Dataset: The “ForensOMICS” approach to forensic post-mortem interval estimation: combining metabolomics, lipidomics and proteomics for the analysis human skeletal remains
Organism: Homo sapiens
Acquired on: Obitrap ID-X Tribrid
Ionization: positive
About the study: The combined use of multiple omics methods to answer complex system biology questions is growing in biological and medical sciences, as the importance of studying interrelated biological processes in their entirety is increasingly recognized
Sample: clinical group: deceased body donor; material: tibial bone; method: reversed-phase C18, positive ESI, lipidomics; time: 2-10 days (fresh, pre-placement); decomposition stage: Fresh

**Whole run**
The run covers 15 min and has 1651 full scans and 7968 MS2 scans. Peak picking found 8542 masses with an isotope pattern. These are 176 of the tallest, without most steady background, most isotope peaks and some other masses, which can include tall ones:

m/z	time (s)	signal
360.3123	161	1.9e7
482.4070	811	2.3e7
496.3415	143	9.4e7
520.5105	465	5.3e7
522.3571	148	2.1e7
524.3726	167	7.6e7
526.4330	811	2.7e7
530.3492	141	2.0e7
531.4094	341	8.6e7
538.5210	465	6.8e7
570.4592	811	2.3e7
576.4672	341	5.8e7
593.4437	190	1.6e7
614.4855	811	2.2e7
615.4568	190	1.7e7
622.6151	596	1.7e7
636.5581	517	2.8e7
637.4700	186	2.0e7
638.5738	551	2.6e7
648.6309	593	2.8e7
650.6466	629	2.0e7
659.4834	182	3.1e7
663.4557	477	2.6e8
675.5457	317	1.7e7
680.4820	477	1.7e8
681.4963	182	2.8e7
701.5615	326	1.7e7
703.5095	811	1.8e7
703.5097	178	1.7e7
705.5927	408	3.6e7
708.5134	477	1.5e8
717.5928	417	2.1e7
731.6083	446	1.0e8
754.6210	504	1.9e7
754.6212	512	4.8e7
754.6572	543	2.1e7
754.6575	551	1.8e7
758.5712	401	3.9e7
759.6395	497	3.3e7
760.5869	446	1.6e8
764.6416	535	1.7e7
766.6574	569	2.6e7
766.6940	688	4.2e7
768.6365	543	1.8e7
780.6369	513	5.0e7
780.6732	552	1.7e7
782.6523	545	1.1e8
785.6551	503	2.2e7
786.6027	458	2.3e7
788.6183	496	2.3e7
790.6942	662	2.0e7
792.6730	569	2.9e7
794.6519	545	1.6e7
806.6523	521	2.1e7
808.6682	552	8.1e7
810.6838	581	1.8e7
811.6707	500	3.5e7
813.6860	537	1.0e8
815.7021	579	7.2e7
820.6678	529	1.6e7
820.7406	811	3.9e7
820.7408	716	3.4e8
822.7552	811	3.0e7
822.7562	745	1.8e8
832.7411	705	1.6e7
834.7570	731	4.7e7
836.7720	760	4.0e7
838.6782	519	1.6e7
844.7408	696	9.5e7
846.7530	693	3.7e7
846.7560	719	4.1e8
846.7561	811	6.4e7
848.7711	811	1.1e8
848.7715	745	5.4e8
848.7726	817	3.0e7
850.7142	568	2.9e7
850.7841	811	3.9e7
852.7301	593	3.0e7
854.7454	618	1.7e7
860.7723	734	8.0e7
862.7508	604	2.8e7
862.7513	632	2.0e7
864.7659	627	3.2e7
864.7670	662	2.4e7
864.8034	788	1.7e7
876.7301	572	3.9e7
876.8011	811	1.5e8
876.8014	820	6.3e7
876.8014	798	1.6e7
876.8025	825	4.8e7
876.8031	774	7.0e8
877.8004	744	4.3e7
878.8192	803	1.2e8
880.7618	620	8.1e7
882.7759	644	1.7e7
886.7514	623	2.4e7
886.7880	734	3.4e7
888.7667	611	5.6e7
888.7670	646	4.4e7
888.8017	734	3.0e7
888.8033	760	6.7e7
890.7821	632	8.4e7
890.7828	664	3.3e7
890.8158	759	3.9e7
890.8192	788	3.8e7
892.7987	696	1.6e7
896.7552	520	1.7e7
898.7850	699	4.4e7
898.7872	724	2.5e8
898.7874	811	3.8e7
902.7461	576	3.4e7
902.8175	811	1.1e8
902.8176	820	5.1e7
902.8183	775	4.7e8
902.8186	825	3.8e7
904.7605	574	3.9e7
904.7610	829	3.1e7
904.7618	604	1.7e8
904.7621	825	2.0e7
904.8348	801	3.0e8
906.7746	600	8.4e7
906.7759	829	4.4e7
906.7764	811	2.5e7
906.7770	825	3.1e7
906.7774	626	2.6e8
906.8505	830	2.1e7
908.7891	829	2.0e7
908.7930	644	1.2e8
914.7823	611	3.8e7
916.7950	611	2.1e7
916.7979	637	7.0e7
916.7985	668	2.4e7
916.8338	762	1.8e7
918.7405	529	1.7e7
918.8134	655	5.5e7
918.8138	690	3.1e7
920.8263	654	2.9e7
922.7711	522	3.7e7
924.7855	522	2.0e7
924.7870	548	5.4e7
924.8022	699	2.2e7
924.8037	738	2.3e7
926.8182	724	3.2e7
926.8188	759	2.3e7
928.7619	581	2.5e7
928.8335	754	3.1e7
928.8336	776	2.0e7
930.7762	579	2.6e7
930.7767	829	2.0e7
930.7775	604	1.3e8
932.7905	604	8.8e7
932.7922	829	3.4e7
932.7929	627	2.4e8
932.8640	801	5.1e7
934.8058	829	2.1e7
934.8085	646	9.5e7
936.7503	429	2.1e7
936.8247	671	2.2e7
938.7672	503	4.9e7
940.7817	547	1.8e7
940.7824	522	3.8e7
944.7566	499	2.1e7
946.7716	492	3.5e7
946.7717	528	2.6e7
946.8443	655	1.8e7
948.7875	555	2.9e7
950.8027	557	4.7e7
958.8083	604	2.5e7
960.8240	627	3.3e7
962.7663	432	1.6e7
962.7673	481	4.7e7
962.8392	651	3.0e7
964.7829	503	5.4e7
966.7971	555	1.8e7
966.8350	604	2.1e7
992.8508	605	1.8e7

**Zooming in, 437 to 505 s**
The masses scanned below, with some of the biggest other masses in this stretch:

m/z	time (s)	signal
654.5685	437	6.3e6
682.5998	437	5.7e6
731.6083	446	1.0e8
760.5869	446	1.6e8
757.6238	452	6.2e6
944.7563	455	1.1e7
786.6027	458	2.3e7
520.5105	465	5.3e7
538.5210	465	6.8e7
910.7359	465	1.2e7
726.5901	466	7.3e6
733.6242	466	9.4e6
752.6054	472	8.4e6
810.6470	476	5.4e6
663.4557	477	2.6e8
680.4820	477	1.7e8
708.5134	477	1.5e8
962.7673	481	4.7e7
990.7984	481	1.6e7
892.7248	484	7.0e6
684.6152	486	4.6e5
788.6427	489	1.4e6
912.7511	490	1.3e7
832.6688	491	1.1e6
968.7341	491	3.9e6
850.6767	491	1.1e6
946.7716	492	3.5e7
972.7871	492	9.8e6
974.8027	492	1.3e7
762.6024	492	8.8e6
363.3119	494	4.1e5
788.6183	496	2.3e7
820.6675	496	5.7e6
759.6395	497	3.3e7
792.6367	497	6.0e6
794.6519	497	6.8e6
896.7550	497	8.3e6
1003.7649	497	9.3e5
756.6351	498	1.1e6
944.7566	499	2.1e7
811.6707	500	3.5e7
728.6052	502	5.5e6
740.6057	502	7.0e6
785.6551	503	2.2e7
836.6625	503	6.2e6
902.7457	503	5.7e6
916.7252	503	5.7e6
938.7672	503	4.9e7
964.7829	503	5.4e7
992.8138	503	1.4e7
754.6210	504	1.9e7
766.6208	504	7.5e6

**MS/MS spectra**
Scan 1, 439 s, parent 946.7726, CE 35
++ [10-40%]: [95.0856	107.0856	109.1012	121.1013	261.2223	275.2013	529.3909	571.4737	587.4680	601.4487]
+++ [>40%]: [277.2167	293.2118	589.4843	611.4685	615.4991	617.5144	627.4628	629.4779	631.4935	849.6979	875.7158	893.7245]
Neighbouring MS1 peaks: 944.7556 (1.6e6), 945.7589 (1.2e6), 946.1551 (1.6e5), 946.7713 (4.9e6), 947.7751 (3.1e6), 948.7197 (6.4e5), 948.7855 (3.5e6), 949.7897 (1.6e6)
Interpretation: Best ion formula, uncertain: C57H104NO9+. A better scan would help confirm this. (p = 0.70).
Peak assignments:
  95.0856 C7H11+
  107.0856 C8H11+
  109.1012 C8H13+
  261.2223 C18H29O+
  275.2013 C18H27O2+
  277.2167 C18H29O2+
  293.2118 C18H29O3+
  529.3909 C33H53O5+
  571.4737 C37H63O4+
  587.4680 C37H63O5+
  589.4843 C37H65O5+
  601.4487 C37H61O6+
  615.4991 C39H67O5+
  617.5144 C39H69O5+
  629.4779 C39H65O6+
  631.4935 C39H67O6+
  849.6979 C55H93O6+
  875.7158 C57H95O6+
  893.7245 C57H97O7+ (loss of 2 H2O + NH3)

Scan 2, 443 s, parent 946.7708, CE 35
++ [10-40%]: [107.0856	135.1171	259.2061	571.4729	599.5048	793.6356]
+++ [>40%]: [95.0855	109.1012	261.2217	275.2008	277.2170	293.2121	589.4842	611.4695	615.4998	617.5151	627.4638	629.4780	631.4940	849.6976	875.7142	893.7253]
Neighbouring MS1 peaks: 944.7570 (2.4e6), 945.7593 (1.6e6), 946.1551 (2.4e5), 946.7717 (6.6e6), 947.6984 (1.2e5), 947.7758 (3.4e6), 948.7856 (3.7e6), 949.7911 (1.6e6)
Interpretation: Best ion formula, uncertain: C57H104NO9+. A better scan would help confirm this. (p = 0.70).
Peak assignments:
  95.0855 C7H11+
  107.0856 C8H11+
  109.1012 C8H13+
  259.2061 C18H27O+
  261.2217 C18H29O+
  275.2008 C18H27O2+
  277.2170 C18H29O2+
  293.2121 C18H29O3+
  571.4729 C37H63O4+
  589.4842 C37H65O5+
  599.5048 C39H67O4+
  615.4998 C39H67O5+
  617.5151 C39H69O5+
  629.4780 C39H65O6+
  631.4940 C39H67O6+
  849.6976 C55H93O6+
  875.7142 C57H95O6+
  893.7253 C57H97O7+ (loss of 2 H2O + NH3)

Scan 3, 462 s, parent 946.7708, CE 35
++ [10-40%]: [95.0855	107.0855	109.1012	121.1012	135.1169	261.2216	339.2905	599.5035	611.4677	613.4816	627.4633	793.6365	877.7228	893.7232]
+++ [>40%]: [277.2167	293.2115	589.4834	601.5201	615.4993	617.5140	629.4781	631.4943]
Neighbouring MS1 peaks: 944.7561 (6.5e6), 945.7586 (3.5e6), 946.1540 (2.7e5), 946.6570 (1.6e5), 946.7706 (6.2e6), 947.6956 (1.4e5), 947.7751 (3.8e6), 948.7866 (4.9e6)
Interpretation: Best ion formula, uncertain: C57H104NO9+.
Peak assignments:
  95.0855 C7H11+
  107.0855 C8H11+
  109.1012 C8H13+
  261.2216 C18H29O+
  277.2167 C18H29O2+
  293.2115 C18H29O3+
  339.2905 C21H39O3+
  589.4834 C37H65O5+
  599.5035 C39H67O4+
  601.5201 C39H69O4+
  613.4816 C39H65O5+
  615.4993 C39H67O5+
  617.5140 C39H69O5+
  629.4781 C39H65O6+
  631.4943 C39H67O6+
  893.7232 C57H97O7+ (loss of 2 H2O + NH3)

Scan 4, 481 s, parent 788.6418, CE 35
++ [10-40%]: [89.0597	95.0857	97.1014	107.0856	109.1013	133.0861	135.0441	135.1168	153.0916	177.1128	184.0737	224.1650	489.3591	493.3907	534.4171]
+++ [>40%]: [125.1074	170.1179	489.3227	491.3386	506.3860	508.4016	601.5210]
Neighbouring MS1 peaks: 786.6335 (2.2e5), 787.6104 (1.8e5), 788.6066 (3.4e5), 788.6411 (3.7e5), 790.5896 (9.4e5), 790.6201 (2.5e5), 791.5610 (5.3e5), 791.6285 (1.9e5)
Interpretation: Best ion formula, uncertain: C48H86NO7+. This ion alone may not settle the call. (p = 0.70).
Peak assignments:
  95.0857 C7H11+
  97.1014 C7H13+
  107.0856 C8H11+
  109.1013 C8H13+
  135.0441 C8H7O2+
  153.0916 C9H13O2+
  170.1179 C9H16NO2+
  224.1650 C13H22NO2+
  489.3227 C29H45O6+
  489.3591 C30H49O5+
  491.3386 C29H47O6+
  493.3907 C30H53O5+
  506.3860 C30H52NO5+
  508.4016 C30H54NO5+
  534.4171 C32H56NO5+
  601.5210 C39H69O4+

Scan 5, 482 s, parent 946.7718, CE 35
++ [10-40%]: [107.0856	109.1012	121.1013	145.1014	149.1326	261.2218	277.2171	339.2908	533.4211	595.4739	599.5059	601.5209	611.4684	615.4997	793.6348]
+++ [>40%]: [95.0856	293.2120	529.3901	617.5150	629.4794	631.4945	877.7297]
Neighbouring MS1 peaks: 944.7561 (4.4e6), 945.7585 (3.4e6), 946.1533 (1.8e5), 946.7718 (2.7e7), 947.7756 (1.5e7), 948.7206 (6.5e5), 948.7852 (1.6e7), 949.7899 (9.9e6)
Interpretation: Best ion formula, uncertain: C57H104NO9+. (p = 0.72).
Peak assignments:
  95.0856 C7H11+
  107.0856 C8H11+
  109.1012 C8H13+
  145.1014 C11H13+
  149.1326 C11H17+
  261.2218 C18H29O+
  277.2171 C18H29O2+
  293.2120 C18H29O3+
  339.2908 C21H39O3+
  529.3901 C33H53O5+
  533.4211 C33H57O5+
  599.5059 C39H67O4+
  601.5209 C39H69O4+
  615.4997 C39H67O5+
  617.5150 C39H69O5+
  629.4794 C39H65O6+
  631.4945 C39H67O6+

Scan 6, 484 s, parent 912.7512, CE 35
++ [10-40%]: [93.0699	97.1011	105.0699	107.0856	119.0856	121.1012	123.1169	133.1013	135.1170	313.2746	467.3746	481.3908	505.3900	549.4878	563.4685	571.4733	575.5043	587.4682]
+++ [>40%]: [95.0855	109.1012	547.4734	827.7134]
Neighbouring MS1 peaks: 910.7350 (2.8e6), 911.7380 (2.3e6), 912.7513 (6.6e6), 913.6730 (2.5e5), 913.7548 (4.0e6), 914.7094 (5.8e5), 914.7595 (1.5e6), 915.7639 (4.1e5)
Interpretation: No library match. No formula scored well. Small ions: 133.1013 C10H13+, 123.1169 C9H15+, 119.0856 C9H11+, 109.1012 C8H13+, 107.0856 C8H11+, 105.0699 C8H9+, 97.1011 C7H13+, 95.0855 C7H11+, 93.0699 C7H9+.

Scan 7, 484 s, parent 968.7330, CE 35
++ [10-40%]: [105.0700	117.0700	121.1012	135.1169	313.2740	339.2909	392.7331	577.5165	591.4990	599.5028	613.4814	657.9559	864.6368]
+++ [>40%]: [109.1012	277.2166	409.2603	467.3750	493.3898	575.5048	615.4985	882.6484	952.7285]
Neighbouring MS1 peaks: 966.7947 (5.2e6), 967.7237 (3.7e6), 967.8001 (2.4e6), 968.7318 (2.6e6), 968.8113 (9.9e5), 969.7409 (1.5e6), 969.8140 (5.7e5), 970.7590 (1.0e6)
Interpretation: Best ion formula, uncertain: C57H103KNO8+. This ion alone may not settle the call. (p = 0.61).
Peak assignments:
  105.0700 C8H9+
  109.1012 C8H13+
  117.0700 C9H9+
  277.2166 C18H29O2+
  313.2740 C19H37O3+
  339.2909 C21H39O3+
  409.2603 C23H37O6+
  467.3750 C28H51O5+
  493.3898 C30H53O5+
  575.5048 C37H67O4+
  591.4990 C37H67O5+
  599.5028 C39H67O4+
  615.4985 C39H67O5+
  864.6368 C56H89KO4+•
  882.6484 C56H91KO5+•

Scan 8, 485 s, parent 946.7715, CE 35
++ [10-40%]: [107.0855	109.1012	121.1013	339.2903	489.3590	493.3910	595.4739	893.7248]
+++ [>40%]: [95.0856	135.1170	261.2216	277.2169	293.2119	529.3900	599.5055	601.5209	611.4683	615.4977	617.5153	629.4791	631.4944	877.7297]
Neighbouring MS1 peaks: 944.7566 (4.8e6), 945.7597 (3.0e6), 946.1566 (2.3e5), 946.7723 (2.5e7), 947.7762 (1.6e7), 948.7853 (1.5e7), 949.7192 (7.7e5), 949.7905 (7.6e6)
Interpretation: Best ion formula, uncertain: C57H104NO9+. (p = 0.72).
Peak assignments:
  95.0856 C7H11+
  107.0855 C8H11+
  109.1012 C8H13+
  261.2216 C18H29O+
  277.2169 C18H29O2+
  293.2119 C18H29O3+
  339.2903 C21H39O3+
  489.3590 C30H49O5+
  529.3900 C33H53O5+
  599.5055 C39H67O4+
  601.5209 C39H69O4+
  615.4977 C39H67O5+
  617.5153 C39H69O5+
  629.4791 C39H65O6+
  631.4944 C39H67O6+
  893.7248 C57H97O7+ (loss of 2 H2O + NH3)

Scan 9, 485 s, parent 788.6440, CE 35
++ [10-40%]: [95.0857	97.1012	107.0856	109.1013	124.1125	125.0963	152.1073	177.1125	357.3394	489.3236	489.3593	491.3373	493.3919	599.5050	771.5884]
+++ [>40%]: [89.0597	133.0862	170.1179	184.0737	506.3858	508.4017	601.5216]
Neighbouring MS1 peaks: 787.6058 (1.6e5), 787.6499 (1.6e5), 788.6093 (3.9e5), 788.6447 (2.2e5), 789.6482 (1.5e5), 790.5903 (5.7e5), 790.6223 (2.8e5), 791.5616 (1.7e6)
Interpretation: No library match. No formula scored well. Small ions: 170.1179 C9H16NO2+, 152.1073 C9H14NO+, 133.0862 C6H13O3+, 125.0963 C8H13O+, 124.1125 C8H14N+, 109.1013 C8H13+, 107.0856 C8H11+, 97.1012 C7H13+, 95.0857 C7H11+, 89.0597 C4H9O2+. The spectrum may be mixed.

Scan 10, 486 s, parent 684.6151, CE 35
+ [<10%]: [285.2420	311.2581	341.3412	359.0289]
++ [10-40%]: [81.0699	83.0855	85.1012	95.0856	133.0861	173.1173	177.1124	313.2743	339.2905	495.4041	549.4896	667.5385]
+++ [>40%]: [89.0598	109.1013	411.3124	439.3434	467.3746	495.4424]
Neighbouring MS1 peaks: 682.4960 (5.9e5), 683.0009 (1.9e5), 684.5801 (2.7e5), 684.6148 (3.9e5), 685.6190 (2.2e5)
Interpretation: Best ion formula, uncertain: C41H82NO6+. (p = 0.82).
Peak assignments:
  81.0699 C6H9+
  83.0855 C6H11+
  85.1012 C6H13+
  95.0856 C7H11+
  109.1013 C8H13+
  173.1173 C9H17O3+
  285.2420 C17H33O3+
  311.2581 C19H35O3+
  313.2743 C19H37O3+
  339.2905 C21H39O3+
  341.3412 C22H45O2+
  495.4424 C31H59O4+

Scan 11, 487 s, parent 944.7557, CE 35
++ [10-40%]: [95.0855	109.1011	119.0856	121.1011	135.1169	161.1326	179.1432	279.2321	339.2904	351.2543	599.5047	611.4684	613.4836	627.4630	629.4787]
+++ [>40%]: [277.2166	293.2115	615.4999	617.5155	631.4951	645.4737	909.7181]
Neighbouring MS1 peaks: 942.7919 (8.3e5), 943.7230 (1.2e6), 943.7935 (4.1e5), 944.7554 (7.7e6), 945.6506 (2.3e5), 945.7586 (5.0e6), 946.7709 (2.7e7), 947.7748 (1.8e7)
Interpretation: Likely formula C57H98O9 ([M+NH4]+, ion C57H102NO9+). (p = 0.80).
Peak assignments:
  95.0855 C7H11+
  109.1011 C8H13+
  119.0856 C9H11+
  161.1326 C12H17+
  179.1432 C12H19O+
  277.2166 C18H29O2+
  279.2321 C18H31O2+
  293.2115 C18H29O3+
  339.2904 C21H39O3+
  351.2543 C21H35O4+
  599.5047 C39H67O4+
  611.4684 C39H63O5+
  613.4836 C39H65O5+
  615.4999 C39H67O5+
  617.5155 C39H69O5+
  627.4630 C39H63O6+
  629.4787 C39H65O6+
  631.4951 C39H67O6+
  645.4737 C39H65O7+
  909.7181 C57H97O8+ (loss of H2O + NH3)

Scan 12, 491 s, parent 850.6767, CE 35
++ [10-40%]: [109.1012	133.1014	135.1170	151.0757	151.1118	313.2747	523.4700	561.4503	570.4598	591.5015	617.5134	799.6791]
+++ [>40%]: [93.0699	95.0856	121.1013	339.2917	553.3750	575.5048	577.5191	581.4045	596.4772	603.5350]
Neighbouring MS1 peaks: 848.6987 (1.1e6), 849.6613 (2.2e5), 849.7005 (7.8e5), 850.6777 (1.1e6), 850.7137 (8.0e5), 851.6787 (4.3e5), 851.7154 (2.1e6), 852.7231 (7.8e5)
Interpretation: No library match. No formula scored well. Small ions: 151.1118 C10H15O+, 133.1014 C10H13+, 109.1012 C8H13+, 95.0856 C7H11+, 93.0699 C7H9+.

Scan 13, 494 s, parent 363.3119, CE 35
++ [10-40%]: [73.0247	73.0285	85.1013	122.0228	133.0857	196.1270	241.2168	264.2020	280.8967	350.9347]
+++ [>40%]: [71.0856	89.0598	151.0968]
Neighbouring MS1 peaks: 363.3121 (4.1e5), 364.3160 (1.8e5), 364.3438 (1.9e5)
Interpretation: Likely formula C20H42O5 ([M+H]+, ion C20H43O5+). (p = 0.78).
Peak assignments:
  71.0856 C5H11+
  73.0285 C3H5O2+
  85.1013 C6H13+
  151.0968 C6H15O4+
Candidates for C20H42O5 [M+H]+, with the chance of each:
  3,6,9,12-Tetraoxatetracosan-1-ol, CCCCCCCCCCCCOCCOCCOCCOCCO 0.17
  not listed 0.83

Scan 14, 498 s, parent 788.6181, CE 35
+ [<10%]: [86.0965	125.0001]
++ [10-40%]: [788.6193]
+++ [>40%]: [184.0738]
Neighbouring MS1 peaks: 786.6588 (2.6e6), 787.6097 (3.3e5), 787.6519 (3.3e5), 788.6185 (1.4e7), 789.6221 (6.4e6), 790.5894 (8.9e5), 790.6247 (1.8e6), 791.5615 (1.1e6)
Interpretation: Lipid PC 36:1 (C44H86NO8P, [M+H]+); chains and positions are not fixed. (p = 0.95).
Peak assignments:
  86.0965 C5H12N+
  125.0001 C2H6O4P+
  184.0738 C5H15NO4P+
  788.6193 C44H87NO8P+ (precursor)

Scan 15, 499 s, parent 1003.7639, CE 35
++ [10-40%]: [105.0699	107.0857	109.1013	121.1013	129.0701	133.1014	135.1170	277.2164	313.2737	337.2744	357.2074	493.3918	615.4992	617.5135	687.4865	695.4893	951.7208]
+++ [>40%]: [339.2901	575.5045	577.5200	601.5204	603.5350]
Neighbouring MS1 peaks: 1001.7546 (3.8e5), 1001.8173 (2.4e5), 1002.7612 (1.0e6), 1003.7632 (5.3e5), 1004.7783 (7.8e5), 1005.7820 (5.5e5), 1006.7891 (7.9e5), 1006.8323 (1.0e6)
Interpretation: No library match. No formula scored well. Small ions: 133.1014 C10H13+, 129.0701 C10H9+, 109.1013 C8H13+, 107.0857 C8H11+, 105.0699 C8H9+.

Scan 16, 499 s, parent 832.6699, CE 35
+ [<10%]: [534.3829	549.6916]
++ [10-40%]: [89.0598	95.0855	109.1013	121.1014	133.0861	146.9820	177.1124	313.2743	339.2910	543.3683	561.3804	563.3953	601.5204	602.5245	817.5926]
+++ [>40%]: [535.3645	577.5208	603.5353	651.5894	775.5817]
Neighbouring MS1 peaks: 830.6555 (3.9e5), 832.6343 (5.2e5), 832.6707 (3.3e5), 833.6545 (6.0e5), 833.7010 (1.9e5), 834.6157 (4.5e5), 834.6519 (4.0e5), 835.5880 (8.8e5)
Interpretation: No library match. No formula scored well. Small ions: 133.0861 C6H13O3+, 109.1013 C8H13+, 95.0855 C7H11+, 89.0598 C4H9O2+. The spectrum may be mixed.

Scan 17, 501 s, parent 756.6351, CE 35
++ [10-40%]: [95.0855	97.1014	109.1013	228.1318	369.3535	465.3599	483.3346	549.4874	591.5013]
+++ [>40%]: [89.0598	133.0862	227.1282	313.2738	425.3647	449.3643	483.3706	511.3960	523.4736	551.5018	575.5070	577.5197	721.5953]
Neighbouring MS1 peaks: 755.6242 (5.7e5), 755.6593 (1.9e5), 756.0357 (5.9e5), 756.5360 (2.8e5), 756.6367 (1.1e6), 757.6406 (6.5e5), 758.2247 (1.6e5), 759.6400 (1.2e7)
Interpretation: Best ion formula, uncertain: C44H86NO8+. A better scan would help confirm this. (p = 0.71).
Peak assignments:
  95.0855 C7H11+
  97.1014 C7H13+
  109.1013 C8H13+
  227.1282 C12H19O4+
  313.2738 C19H37O3+
  425.3647 C26H49O4+
  523.4736 C33H63O4+
  549.4874 C35H65O4+
  551.5018 C35H67O4+
  577.5197 C37H69O4+
  721.5953 C44H81O7+ (loss of H2O + NH3)

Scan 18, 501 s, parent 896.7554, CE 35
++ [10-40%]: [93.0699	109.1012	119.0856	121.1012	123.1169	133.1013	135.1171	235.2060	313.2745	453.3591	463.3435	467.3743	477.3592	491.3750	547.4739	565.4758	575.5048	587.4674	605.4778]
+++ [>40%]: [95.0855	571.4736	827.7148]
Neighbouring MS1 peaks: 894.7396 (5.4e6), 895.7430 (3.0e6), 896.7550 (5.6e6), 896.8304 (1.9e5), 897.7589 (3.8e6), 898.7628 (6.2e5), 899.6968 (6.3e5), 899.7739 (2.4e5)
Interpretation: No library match. No formula scored well. Small ions: 133.1013 C10H13+, 123.1169 C9H15+, 119.0856 C9H11+, 109.1012 C8H13+, 95.0855 C7H11+, 93.0699 C7H9+.

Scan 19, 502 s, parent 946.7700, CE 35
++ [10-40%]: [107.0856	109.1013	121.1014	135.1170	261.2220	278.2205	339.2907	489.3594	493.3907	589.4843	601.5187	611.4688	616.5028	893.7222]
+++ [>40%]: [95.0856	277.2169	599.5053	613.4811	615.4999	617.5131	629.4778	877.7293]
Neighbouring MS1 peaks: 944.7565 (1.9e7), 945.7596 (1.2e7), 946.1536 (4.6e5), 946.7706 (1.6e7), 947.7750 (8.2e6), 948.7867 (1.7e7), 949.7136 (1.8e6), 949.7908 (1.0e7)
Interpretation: Best ion formula, uncertain: C57H104NO9+.
Peak assignments:
  95.0856 C7H11+
  107.0856 C8H11+
  109.1013 C8H13+
  261.2220 C18H29O+
  277.2169 C18H29O2+
  339.2907 C21H39O3+
  489.3594 C30H49O5+
  493.3907 C30H53O5+
  589.4843 C37H65O5+
  599.5053 C39H67O4+
  601.5187 C39H69O4+
  613.4811 C39H65O5+
  615.4999 C39H67O5+
  617.5131 C39H69O5+
  629.4778 C39H65O6+
  893.7222 C57H97O7+ (loss of 2 H2O + NH3)

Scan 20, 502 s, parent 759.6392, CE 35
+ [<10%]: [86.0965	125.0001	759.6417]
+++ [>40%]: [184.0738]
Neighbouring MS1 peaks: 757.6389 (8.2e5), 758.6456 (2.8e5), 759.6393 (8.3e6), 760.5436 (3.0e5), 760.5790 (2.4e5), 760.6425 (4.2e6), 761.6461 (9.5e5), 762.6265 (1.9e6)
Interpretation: Likely formula C43H87N2O6P ([M+H]+, ion C43H88N2O6P+). (p = 0.97). Likely class: Sphingolipids.
Peak assignments:
  86.0965 C5H12N+
  125.0001 C2H6O4P+
  184.0738 C5H15NO4P+
  759.6417 C43H88N2O6P+ (precursor)

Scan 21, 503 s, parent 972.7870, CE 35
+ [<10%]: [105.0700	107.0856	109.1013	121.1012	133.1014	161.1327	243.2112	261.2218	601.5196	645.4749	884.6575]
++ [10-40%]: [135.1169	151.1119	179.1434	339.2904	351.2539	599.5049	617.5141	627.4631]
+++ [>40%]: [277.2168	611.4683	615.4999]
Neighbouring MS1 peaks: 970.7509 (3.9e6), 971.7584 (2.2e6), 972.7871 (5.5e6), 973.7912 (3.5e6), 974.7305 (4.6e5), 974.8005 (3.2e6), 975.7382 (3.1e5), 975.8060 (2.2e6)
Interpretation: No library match. No formula scored well. Small ions: 161.1327 C12H17+, 151.1119 C10H15O+, 133.1014 C10H13+, 109.1013 C8H13+, 107.0856 C8H11+, 105.0700 C8H9+.

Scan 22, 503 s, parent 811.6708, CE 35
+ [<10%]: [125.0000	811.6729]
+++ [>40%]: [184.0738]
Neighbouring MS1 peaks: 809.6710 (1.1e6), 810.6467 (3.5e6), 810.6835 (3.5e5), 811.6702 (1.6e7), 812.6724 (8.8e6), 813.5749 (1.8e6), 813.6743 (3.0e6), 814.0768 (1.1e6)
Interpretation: Likely formula C47H91N2O6P ([M+H]+, ion C47H92N2O6P+). (p = 0.83). Likely class: Sphingolipids.
Peak assignments:
  125.0000 C2H6O4P+
  184.0738 C5H15NO4P+
  811.6729 C47H92N2O6P+ (precursor)

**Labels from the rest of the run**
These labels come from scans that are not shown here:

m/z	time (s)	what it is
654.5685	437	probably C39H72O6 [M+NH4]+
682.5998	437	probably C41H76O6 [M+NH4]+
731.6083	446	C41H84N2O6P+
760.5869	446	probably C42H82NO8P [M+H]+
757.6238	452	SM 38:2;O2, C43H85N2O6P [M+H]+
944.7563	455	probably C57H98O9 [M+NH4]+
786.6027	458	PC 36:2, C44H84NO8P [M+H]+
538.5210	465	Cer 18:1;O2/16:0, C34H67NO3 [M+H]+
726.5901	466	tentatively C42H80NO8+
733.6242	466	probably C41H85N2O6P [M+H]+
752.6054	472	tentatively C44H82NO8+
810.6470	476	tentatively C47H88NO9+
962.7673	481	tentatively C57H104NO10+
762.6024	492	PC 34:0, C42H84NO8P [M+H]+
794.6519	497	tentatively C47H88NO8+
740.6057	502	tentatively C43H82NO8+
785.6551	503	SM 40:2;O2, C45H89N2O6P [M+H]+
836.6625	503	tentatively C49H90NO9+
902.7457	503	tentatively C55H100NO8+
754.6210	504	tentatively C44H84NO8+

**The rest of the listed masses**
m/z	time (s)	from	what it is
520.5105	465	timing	probably [M+H-H2O]+ of the molecule that gives 538.5210 (Cer 18:1;O2/16:0)
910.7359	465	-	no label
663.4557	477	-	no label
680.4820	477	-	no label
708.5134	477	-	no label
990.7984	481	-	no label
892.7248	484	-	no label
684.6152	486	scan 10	tentatively C41H82NO6+
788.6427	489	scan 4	tentatively C48H86NO7+
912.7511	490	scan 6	no label
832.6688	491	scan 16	no label
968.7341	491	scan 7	tentatively C57H103KNO8+
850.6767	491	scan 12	no label
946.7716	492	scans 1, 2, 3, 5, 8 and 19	tentatively C57H104NO9+
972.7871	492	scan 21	no label
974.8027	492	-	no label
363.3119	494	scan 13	probably C20H42O5 [M+H]+
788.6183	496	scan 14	PC 36:1, C44H86NO8P [M+H]+
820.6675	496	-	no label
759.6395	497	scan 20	probably C43H87N2O6P [M+H]+
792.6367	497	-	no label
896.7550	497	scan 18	no label
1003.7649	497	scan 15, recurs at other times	no label (perhaps background, or a peak's tail)
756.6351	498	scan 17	tentatively C44H86NO8+
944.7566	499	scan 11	probably C57H98O9 [M+NH4]+
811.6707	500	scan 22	probably C47H91N2O6P [M+H]+
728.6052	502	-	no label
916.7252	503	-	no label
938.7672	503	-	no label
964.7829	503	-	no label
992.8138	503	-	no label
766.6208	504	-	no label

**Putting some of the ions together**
- At 465 s, 2 masses probably come from one molecule, Cer 18:1;O2/16:0 (C34H67NO3): 538.5210 [M+H]+ and 520.5105 [M+H-H2O]+.